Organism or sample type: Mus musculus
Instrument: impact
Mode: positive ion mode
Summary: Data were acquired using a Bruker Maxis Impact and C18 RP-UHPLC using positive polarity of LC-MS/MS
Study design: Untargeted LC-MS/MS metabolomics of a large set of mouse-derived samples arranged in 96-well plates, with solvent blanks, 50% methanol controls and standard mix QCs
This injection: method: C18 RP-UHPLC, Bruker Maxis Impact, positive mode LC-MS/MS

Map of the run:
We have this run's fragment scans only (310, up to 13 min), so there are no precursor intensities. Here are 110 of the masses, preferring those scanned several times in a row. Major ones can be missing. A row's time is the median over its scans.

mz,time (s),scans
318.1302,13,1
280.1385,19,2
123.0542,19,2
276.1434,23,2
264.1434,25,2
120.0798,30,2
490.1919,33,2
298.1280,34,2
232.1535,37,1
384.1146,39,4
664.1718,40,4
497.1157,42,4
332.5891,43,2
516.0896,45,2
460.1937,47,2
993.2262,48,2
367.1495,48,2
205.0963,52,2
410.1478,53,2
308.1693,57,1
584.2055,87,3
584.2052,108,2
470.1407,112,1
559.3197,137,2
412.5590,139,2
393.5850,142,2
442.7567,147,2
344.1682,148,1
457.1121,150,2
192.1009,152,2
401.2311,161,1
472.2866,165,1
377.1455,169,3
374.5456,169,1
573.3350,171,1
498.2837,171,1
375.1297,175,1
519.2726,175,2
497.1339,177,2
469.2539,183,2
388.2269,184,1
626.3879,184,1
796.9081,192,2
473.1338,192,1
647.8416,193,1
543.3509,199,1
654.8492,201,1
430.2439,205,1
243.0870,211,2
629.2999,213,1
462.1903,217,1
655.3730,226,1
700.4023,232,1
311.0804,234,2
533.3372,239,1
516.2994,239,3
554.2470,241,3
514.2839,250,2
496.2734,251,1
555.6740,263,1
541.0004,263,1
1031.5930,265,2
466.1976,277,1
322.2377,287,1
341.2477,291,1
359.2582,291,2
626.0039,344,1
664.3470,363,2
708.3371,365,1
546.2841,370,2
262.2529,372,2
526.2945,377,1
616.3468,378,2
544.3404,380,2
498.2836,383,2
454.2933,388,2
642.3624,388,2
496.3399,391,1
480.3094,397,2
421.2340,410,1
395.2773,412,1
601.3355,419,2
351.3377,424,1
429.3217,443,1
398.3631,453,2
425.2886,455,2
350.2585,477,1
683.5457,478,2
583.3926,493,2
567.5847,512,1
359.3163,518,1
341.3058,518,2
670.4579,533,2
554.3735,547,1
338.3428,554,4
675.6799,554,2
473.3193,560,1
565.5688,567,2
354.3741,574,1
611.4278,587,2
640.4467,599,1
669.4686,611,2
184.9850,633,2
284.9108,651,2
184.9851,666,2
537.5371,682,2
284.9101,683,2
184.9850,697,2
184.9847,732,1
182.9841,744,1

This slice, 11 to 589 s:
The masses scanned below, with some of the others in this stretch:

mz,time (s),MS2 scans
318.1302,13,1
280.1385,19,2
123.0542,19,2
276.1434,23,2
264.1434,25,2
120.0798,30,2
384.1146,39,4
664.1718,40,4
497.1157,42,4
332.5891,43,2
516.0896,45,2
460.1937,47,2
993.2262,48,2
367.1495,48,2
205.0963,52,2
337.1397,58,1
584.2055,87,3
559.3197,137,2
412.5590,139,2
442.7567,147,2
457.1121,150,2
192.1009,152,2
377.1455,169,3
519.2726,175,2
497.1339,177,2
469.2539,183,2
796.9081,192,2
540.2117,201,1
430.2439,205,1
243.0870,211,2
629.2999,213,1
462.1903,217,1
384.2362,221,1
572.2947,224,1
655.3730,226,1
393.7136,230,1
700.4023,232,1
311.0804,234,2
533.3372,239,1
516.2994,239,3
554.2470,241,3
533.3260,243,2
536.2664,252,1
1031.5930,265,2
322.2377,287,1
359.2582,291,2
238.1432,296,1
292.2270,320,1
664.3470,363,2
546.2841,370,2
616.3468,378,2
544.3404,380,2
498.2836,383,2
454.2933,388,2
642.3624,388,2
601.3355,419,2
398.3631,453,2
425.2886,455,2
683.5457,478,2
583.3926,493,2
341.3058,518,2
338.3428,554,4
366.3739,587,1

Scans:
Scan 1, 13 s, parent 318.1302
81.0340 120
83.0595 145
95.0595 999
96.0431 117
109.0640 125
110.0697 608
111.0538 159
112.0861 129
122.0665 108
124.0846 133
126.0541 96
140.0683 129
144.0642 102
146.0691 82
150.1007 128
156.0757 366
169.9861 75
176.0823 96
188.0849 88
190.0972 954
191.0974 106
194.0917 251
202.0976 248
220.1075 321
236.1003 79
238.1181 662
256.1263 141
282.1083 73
C12H20N3O7+; most likely C12H19N3O7 as [M+H]+. No structure assigned. Class: Carboxylic acids and derivatives.
Peak formulas, by exact mass:
  282.1083 C12H16N3O5+ (loss of 2 H2O)
  256.1263 C11H18N3O4+ (loss of CH2O3)
  238.1181 C11H16N3O3+ (loss of CH4O4)
  236.1003 C11H14N3O3+
  220.1075 C11H14N3O2+
  194.0917 C9H12N3O2+
  190.0972 C10H12N3O+
  156.0757 C6H10N3O2+
  150.1007 C8H12N3+
  144.0642 C6H10NO3+
  126.0541 C6H8NO2+
  112.0861 C5H10N3+
  111.0538 C5H7N2O+
  110.0697 C5H8N3+
  109.0640 C7H9O+
  96.0431 C5H6NO+
  95.0595 C5H7N2+
  83.0595 C4H7N2+
  81.0340 C5H5O+
Candidates for C12H19N3O7 [M+H]+, with the chance of each:
  <small>D</small>-Fructose-<small>L</small>-histidine, O=C(O)C(Cc1cnc[nH]1)NCC(=O)C(O)C(O)C(O)CO (0.19)
  N-(1-Deoxy-1-fructosyl)histidine, O=C(O)C(Cc1c[nH]cn1)NCC1(O)OC(CO)C(O)C1O (0.12)
  O=C(O)C(Cc1cnc[nH]1)NCC1(O)OCC(O)C(O)C1O (0.05)
  not listed (0.64)

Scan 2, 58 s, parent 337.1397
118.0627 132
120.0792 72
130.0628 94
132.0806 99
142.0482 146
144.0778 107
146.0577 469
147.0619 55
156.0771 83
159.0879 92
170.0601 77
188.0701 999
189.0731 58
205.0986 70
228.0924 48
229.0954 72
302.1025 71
C16H21N2O6+; most likely C16H20N2O6 as [M+H]+. No structure assigned.
Peak formulas, by exact mass:
  229.0954 C13H13N2O2+
  188.0701 C11H10NO2+
  142.0482 C6H8NO3+
  132.0806 C9H10N+
  120.0792 C8H10N+
Candidates for C16H20N2O6 [M+H]+, with the chance of each:
  NC(Cc1cn(C2OCC(O)C(O)C2O)c2ccccc12)C(=O)O (0.11)
  NC(Cc1cn(C2OC(CO)C(O)C2O)c2ccccc12)C(=O)O (in silico) (0.09)
  O=C(O)C1Cc2c([nH]c3ccccc23)C(C(O)C(O)C(O)CO)N1 (0.08)
  NC(Cc1c(C2OCC(O)C(O)C2O)[nH]c2ccccc12)C(=O)O (0.07)
  not listed (0.65)

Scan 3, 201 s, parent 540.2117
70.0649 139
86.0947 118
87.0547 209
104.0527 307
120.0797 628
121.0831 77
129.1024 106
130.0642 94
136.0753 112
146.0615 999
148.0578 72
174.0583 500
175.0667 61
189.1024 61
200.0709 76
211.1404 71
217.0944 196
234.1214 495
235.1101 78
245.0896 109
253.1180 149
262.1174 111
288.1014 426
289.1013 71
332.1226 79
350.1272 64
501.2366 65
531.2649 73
C23H34N5O8S+; most likely C23H33N5O8S as [M+H]+. No structure assigned. Class: Polypeptides.
Peak formulas, by exact mass:
  288.1014 C19H14NO2+
  262.1174 C13H16N3O3+
  253.1180 C12H17N2O4+
  234.1214 C12H16N3O2+
  174.0583 C7H12NO2S+
  136.0753 C8H10NO+
  130.0642 C9H8N+
  129.1024 C6H13N2O+
  120.0797 C8H10N+
  104.0527 C4H10NS+
  87.0547 C3H7N2O+
  70.0649 C4H8N+
Candidates for C23H33N5O8S [M+H]+, with the chance of each:
  CSCCC(NC(C)=O)C(=O)NC(CC(N)=O)C(=O)NC(Cc1ccccc1)C(=O)NC(CO)C(=O)O (in silico) (0.23)
  not listed (0.77)

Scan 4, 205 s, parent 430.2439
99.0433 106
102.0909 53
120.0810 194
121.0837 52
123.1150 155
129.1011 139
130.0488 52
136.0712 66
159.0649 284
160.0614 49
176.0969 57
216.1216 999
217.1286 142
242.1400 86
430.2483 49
[M+H]+ of C21H35NO8, probably COC(=O)CCC(=O)OCCN1C(C)(C)CC(OC(=O)CCC(=O)OC)CC1(C)C.
Peak formulas, by exact mass:
  216.1216 C10H18NO4+
  159.0649 C7H11O4+
  130.0488 C5H8NO3+
  120.0810 C8H10N+
  102.0909 C5H12NO+
  99.0433 C5H7O2+
Candidates for C21H35NO8 [M+H]+, with the chance of each:
  COC(=O)CCC(=O)OCCN1C(C)(C)CC(OC(=O)CCC(=O)OC)CC1(C)C (0.75)
  not listed (0.25)

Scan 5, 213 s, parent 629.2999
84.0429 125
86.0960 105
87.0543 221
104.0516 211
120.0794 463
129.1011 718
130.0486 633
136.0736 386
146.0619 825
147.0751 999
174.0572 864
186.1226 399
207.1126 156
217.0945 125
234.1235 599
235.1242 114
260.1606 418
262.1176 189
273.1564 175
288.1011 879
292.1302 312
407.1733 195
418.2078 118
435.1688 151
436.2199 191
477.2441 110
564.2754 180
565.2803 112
Precursor loses CH2O2 + H2O to 565.2803. Low-mass fragments fit 147.0751 C5H11N2O3+, 130.0486 C5H8NO3+, 120.0794 C8H10N+, 87.0543 C3H7N2O+, 86.0960 C5H12N+.

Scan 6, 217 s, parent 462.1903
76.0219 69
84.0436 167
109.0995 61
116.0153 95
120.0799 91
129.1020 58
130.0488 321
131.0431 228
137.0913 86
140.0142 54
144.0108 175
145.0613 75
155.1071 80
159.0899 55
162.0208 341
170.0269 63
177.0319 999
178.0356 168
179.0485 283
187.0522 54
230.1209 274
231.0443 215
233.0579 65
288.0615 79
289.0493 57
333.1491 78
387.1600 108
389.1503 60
C19H32N3O8S+; most likely C19H31N3O8S as [M+H]+. No structure assigned.
Peak formulas, by exact mass:
  387.1600 C16H25N3O8+•
  231.0443 C11H9N3OS+•
  230.1209 C11H20NO2S+
  179.0485 C13H7O+
  170.0269 C7H8NO2S+
  162.0208 C5H8NO3S+
  159.0899 C10H11N2+
  144.0108 C5H6NO2S+
  137.0913 C4H13N2O3+
  130.0488 C5H8NO3+
  129.1020 C6H13N2O+
  120.0799 C8H10N+
  116.0153 C4H6NOS+
  84.0436 C4H6NO+
  76.0219 C2H6NS+

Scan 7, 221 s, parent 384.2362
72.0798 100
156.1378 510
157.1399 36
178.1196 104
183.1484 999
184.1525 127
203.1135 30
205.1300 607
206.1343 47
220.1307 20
Low-mass fragments fit 156.1378 C9H18NO+, 72.0798 C4H10N+.

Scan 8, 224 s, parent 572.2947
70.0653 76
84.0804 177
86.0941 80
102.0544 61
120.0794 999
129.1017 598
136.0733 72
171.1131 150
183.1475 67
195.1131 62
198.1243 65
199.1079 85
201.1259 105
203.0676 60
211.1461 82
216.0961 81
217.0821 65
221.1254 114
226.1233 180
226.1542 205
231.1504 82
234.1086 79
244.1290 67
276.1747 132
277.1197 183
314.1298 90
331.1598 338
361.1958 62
Low-mass fragments fit 129.1017 C6H13N2O+, 120.0794 C8H10N+, 102.0544 C4H8NO2+, 84.0804 C5H10N+, 70.0653 C4H8N+.

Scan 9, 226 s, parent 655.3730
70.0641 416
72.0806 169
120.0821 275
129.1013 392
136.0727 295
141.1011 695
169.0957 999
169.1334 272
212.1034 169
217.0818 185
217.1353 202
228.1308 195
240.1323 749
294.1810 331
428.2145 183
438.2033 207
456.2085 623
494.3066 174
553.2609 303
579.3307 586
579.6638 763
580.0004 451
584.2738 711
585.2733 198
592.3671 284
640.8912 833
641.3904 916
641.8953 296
Low-mass fragments fit 169.1334 C9H17N2O+, 72.0806 C4H10N+, 70.0641 C4H8N+.

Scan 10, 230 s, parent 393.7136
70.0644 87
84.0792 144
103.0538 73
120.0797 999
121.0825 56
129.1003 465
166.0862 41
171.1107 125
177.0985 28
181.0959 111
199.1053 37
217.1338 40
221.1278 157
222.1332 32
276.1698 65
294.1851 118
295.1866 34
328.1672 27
Low-mass fragments fit 120.0797 C8H10N+, 103.0538 C8H7+, 70.0644 C4H8N+.

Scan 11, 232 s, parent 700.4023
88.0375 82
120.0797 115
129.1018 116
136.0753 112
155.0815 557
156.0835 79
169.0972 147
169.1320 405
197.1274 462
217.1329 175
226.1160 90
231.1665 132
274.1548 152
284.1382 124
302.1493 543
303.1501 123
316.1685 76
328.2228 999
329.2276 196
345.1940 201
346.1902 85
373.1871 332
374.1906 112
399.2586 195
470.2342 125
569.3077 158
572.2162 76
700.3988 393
C35H54N7O8+; most likely C35H53N7O8 as [M+H]+. No structure assigned. Class: Polypeptides.
Peak formulas, by exact mass:
  700.3988 precursor
  470.2342 C19H32N7O7+
  399.2586 C19H35N4O5+
  345.1940 C23H25N2O+
  284.1382 C16H18N3O2+
  217.1329 C13H17N2O+
  197.1274 C10H17N2O2+
  169.1320 C9H17N2O+
  155.0815 C7H11N2O2+
  136.0753 C8H10NO+
  129.1018 C6H13N2O+
  120.0797 C8H10N+

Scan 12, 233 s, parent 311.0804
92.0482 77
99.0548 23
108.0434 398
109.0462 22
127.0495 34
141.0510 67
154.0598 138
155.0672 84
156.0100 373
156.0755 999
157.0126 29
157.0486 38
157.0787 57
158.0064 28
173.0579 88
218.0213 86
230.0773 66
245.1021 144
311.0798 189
[M+H]+ of C12H14N4O4S, probably Sulfadimethoxine, COc1cc(NS(=O)(=O)c2ccc(N)cc2)nc(OC)n1.
Peak formulas, by exact mass:
  311.0798 precursor
  245.1021 C12H13N4O2+ (loss of H2O2S)
  218.0213 C6H8N3O4S+ (loss of C6H7N)
  156.0755 C6H10N3O2+
  156.0100 C6H6NO2S+
  154.0598 C6H8N3O2+
  108.0434 C6H6NO+
  92.0482 C6H6N+
Candidates for C12H14N4O4S [M+H]+, with the chance of each:
  Sulfadimethoxine, COc1cc(NS(=O)(=O)c2ccc(N)cc2)nc(OC)n1 (0.79)
  sulphamoprine, COc1cc(OC)nc(NS(=O)(=O)c2ccc(N)cc2)n1 (0.09)
  Sulfadoxine, COc1ncnc(NS(=O)(=O)c2ccc(N)cc2)c1OC (0.05)
  not listed (0.07)

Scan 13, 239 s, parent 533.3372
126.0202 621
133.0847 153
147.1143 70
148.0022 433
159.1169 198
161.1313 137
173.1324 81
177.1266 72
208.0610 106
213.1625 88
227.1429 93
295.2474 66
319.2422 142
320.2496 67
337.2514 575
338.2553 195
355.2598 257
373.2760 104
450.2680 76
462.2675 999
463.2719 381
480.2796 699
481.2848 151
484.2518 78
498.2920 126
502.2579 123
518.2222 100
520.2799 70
Low-mass fragments fit 173.1324 C13H17+, 161.1313 C12H17+.

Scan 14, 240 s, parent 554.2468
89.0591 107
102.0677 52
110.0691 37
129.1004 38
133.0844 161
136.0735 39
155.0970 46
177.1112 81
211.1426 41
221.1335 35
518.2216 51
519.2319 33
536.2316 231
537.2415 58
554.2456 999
Precursor loses H2O to 536.2316, 2 H2O to 518.2216. Low-mass fragments fit 89.0591 C4H9O2+.

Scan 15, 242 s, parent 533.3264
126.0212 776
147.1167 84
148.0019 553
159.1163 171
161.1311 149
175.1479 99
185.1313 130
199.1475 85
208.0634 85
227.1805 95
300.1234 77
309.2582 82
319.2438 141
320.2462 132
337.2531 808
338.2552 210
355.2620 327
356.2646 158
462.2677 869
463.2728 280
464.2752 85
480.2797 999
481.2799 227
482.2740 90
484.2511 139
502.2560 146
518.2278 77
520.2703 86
Ion formula C26H49N2O7S+; adduct and structure open. Class: Steroids and steroid derivatives.
Peak formulas, by exact mass:
  355.2620 C24H35O2+
  337.2531 C21H37OS+
  319.2438 C21H35S+
  309.2582 C20H37S+
  300.1234 C14H22NO4S+
  227.1805 C14H27S+
  208.0634 C7H14NO4S+
  199.1475 C15H19+
  185.1313 C14H17+
  175.1479 C13H19+
  161.1311 C12H17+
  159.1163 C12H15+
  147.1167 C11H15+
  126.0212 C2H8NO3S+

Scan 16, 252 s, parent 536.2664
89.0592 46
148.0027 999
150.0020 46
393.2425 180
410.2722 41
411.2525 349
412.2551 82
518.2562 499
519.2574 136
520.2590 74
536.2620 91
[M+Na]+ of C26H43NO7S; a weak lead is CC(CCC(=O)NCCS(=O)(=O)O)C1CCC2C3C(O)CC4CC(O)CCC4(C)C3CC(=O)C12C or something close to it.
Peak formulas, by exact mass:
  536.2620 precursor
  410.2722 C23H40NO3S+
  150.0020 C3H4NO6+

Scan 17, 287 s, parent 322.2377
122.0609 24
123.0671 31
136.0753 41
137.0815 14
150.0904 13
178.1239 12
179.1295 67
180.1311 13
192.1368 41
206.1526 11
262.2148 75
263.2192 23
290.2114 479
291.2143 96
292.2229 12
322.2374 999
Ion formula C19H32NO3+; adduct and structure open. This scan alone may not settle the call.

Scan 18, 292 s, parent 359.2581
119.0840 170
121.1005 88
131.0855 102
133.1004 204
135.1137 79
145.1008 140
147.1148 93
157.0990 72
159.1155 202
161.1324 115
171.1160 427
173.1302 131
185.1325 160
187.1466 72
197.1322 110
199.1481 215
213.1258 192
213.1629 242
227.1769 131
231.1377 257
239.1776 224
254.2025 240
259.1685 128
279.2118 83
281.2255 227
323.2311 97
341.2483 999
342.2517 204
Ion formula C23H35O3+; adduct and structure open. Class: Steroids and steroid derivatives. This scan alone may not settle the call.
Peak formulas, by exact mass:
  281.2255 C21H29+ (loss of C2H6O3)
  259.1685 C17H23O2+
  254.2025 C19H26+•
  239.1776 C18H23+
  231.1377 C15H19O2+
  227.1769 C17H23+
  213.1629 C16H21+
  213.1258 C15H17O+
  199.1481 C15H19+
  197.1322 C15H17+
  187.1466 C14H19+
  171.1160 C13H15+
  161.1324 C12H17+
  159.1155 C12H15+
  145.1008 C11H13+
  133.1004 C10H13+
  131.0855 C10H11+
  121.1005 C9H13+
  119.0840 C9H11+

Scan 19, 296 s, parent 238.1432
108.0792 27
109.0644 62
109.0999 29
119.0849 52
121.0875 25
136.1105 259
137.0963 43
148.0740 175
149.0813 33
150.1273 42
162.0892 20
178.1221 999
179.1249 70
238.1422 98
C13H20NO3+; most likely C13H19NO3 as [M+H]+. No structure assigned.
Peak formulas, by exact mass:
  238.1422 precursor
  178.1221 C11H16NO+ (loss of C2H4O2)
  150.1273 C10H16N+ (loss of C3H4O3)
  148.0740 C9H10NO+ (loss of C4H10O2)
  136.1105 C9H14N+
  119.0849 C9H11+
  109.0644 C7H9O+

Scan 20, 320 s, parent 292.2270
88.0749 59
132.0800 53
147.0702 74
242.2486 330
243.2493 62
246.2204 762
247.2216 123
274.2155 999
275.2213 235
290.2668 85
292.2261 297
C18H30NO2+; most likely C18H29NO2 as [M+H]+. No structure assigned.
Peak formulas, by exact mass:
  292.2261 precursor
  274.2155 C18H28NO+ (loss of H2O)
  246.2204 C17H28N+ (loss of CH2O2)
  132.0800 C9H10N+
  88.0749 C4H10NO+

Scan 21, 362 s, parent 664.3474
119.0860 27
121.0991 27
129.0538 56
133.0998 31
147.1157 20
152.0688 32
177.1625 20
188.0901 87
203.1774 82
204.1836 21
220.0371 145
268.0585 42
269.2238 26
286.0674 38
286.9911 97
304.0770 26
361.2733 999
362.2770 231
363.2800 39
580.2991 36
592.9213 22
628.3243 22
C31H55NO12P+; most likely C31H54NO12P as [M+H]+. No structure assigned.
Peak formulas, by exact mass:
  361.2733 C23H37O3+
  268.0585 C15H10NO4+
  203.1774 C15H23+
  188.0901 C8H14NO4+
  129.0538 C6H9O3+
Candidates for C31H54NO12P [M+H]+, with the chance of each:
  CCCCCC=CCC=CCC=CCC=CCCCC(=O)OC(CO)COP(=O)(O)OCCNCC1(O)OCC(O)C(O)C1O (in silico) (0.15)
  CCCCCC=CCC=CCC=CCC=CCCCC(=O)OCC(O)COP(=O)(O)OCCNCC1(O)OCC(O)C(O)C1O (in silico) (0.06)
  not listed (0.79)

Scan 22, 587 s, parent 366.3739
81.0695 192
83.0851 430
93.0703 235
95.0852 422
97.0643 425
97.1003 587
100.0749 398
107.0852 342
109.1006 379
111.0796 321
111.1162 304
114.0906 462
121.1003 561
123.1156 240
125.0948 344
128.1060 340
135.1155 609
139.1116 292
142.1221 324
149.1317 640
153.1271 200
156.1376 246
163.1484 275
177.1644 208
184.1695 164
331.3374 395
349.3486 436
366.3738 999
Level 3: related to FA 22:1 amide, with +C2H4 (+28.0313 Da). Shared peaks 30, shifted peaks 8. Formula C24H47NO, [M+H]+. Reads as C2H4 more (chain two carbons longer, or two methyls). The link is tentative.
Peak formulas, by exact mass:
  366.3738 precursor
  184.1695 C11H22NO+
  156.1376 C9H18NO+
  153.1271 C10H17O+
  149.1317 C11H17+
  142.1221 C8H16NO+
  139.1116 C9H15O+
  135.1155 C10H15+
  128.1060 C7H14NO+
  125.0948 C8H13O+
  123.1156 C9H15+
  121.1003 C9H13+
  114.0906 C6H12NO+
  111.1162 C8H15+
  111.0796 C7H11O+
  109.1006 C8H13+
  107.0852 C8H11+
  100.0749 C5H10NO+
  97.1003 C7H13+
  97.0643 C6H9O+
  95.0852 C7H11+
  93.0703 C7H9+
  83.0851 C6H11+
  81.0695 C6H9+

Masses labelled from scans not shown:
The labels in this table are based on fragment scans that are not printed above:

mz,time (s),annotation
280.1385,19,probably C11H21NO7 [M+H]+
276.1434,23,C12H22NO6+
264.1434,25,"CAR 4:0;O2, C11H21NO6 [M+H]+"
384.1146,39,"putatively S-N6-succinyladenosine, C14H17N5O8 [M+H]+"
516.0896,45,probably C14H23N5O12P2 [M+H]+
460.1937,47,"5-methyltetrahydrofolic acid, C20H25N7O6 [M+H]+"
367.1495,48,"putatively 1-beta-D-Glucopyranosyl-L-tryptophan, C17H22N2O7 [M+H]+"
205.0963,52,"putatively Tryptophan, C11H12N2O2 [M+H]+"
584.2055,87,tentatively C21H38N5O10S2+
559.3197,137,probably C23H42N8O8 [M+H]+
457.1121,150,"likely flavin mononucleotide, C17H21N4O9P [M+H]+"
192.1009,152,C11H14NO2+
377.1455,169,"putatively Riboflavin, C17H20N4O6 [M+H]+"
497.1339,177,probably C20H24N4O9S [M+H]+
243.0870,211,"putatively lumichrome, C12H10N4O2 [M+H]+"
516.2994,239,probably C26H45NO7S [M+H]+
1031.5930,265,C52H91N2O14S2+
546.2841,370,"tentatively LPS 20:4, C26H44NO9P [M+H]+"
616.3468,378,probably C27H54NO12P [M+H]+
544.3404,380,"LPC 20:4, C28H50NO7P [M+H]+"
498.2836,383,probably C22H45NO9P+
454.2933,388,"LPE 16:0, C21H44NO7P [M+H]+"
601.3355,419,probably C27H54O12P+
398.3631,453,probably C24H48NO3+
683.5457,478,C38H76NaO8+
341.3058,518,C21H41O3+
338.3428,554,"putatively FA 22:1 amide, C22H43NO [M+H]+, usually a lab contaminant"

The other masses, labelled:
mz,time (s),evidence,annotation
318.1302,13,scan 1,probably C12H19N3O7 [M+H]+
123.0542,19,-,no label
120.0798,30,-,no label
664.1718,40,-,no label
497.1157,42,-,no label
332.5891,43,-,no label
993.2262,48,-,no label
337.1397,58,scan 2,probably C16H20N2O6 [M+H]+
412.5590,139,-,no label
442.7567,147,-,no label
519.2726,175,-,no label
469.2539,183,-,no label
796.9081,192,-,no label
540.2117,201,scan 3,probably C23H33N5O8S [M+H]+
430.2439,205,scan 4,"likely COC(=O)CCC(=O)OCCN1C(C)(C)CC(OC(=O)CCC(=O)OC)CC1(C)C, C21H35NO8 [M+H]+, usually a lab contaminant"
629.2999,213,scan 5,no label
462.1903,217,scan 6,probably C19H31N3O8S [M+H]+
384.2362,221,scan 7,no label
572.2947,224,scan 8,no label
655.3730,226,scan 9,no label
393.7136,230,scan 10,no label
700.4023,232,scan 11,probably C35H53N7O8 [M+H]+
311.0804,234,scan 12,"likely Sulfadimethoxine, C12H14N4O4S [M+H]+, often an added standard"
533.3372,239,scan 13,no label
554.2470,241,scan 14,no label
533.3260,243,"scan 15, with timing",probably [M+NH4]+ of the molecule that gives 516.2994 (C26H45NO7S)
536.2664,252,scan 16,"tentatively CC(CCC(=O)NCCS(=O)(=O)O)C1CCC2C3C(O)CC4CC(O)CCC4(C)C3CC(=O)C12C or an isomer, C26H43NO7S [M+Na]+"
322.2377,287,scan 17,probably C19H32NO3+
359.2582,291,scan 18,probably C23H35O3+
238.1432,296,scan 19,probably C13H19NO3 [M+H]+
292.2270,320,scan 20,probably C18H29NO2 [M+H]+
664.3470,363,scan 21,probably C31H54NO12P [M+H]+
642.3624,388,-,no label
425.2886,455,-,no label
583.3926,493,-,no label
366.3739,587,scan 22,probably C24H47NO [M+H]+

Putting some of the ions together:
- At 239 s, 2 masses probably come from one molecule, C26H45NO7S: 516.2994 [M+H]+ and 533.3260 [M+NH4]+.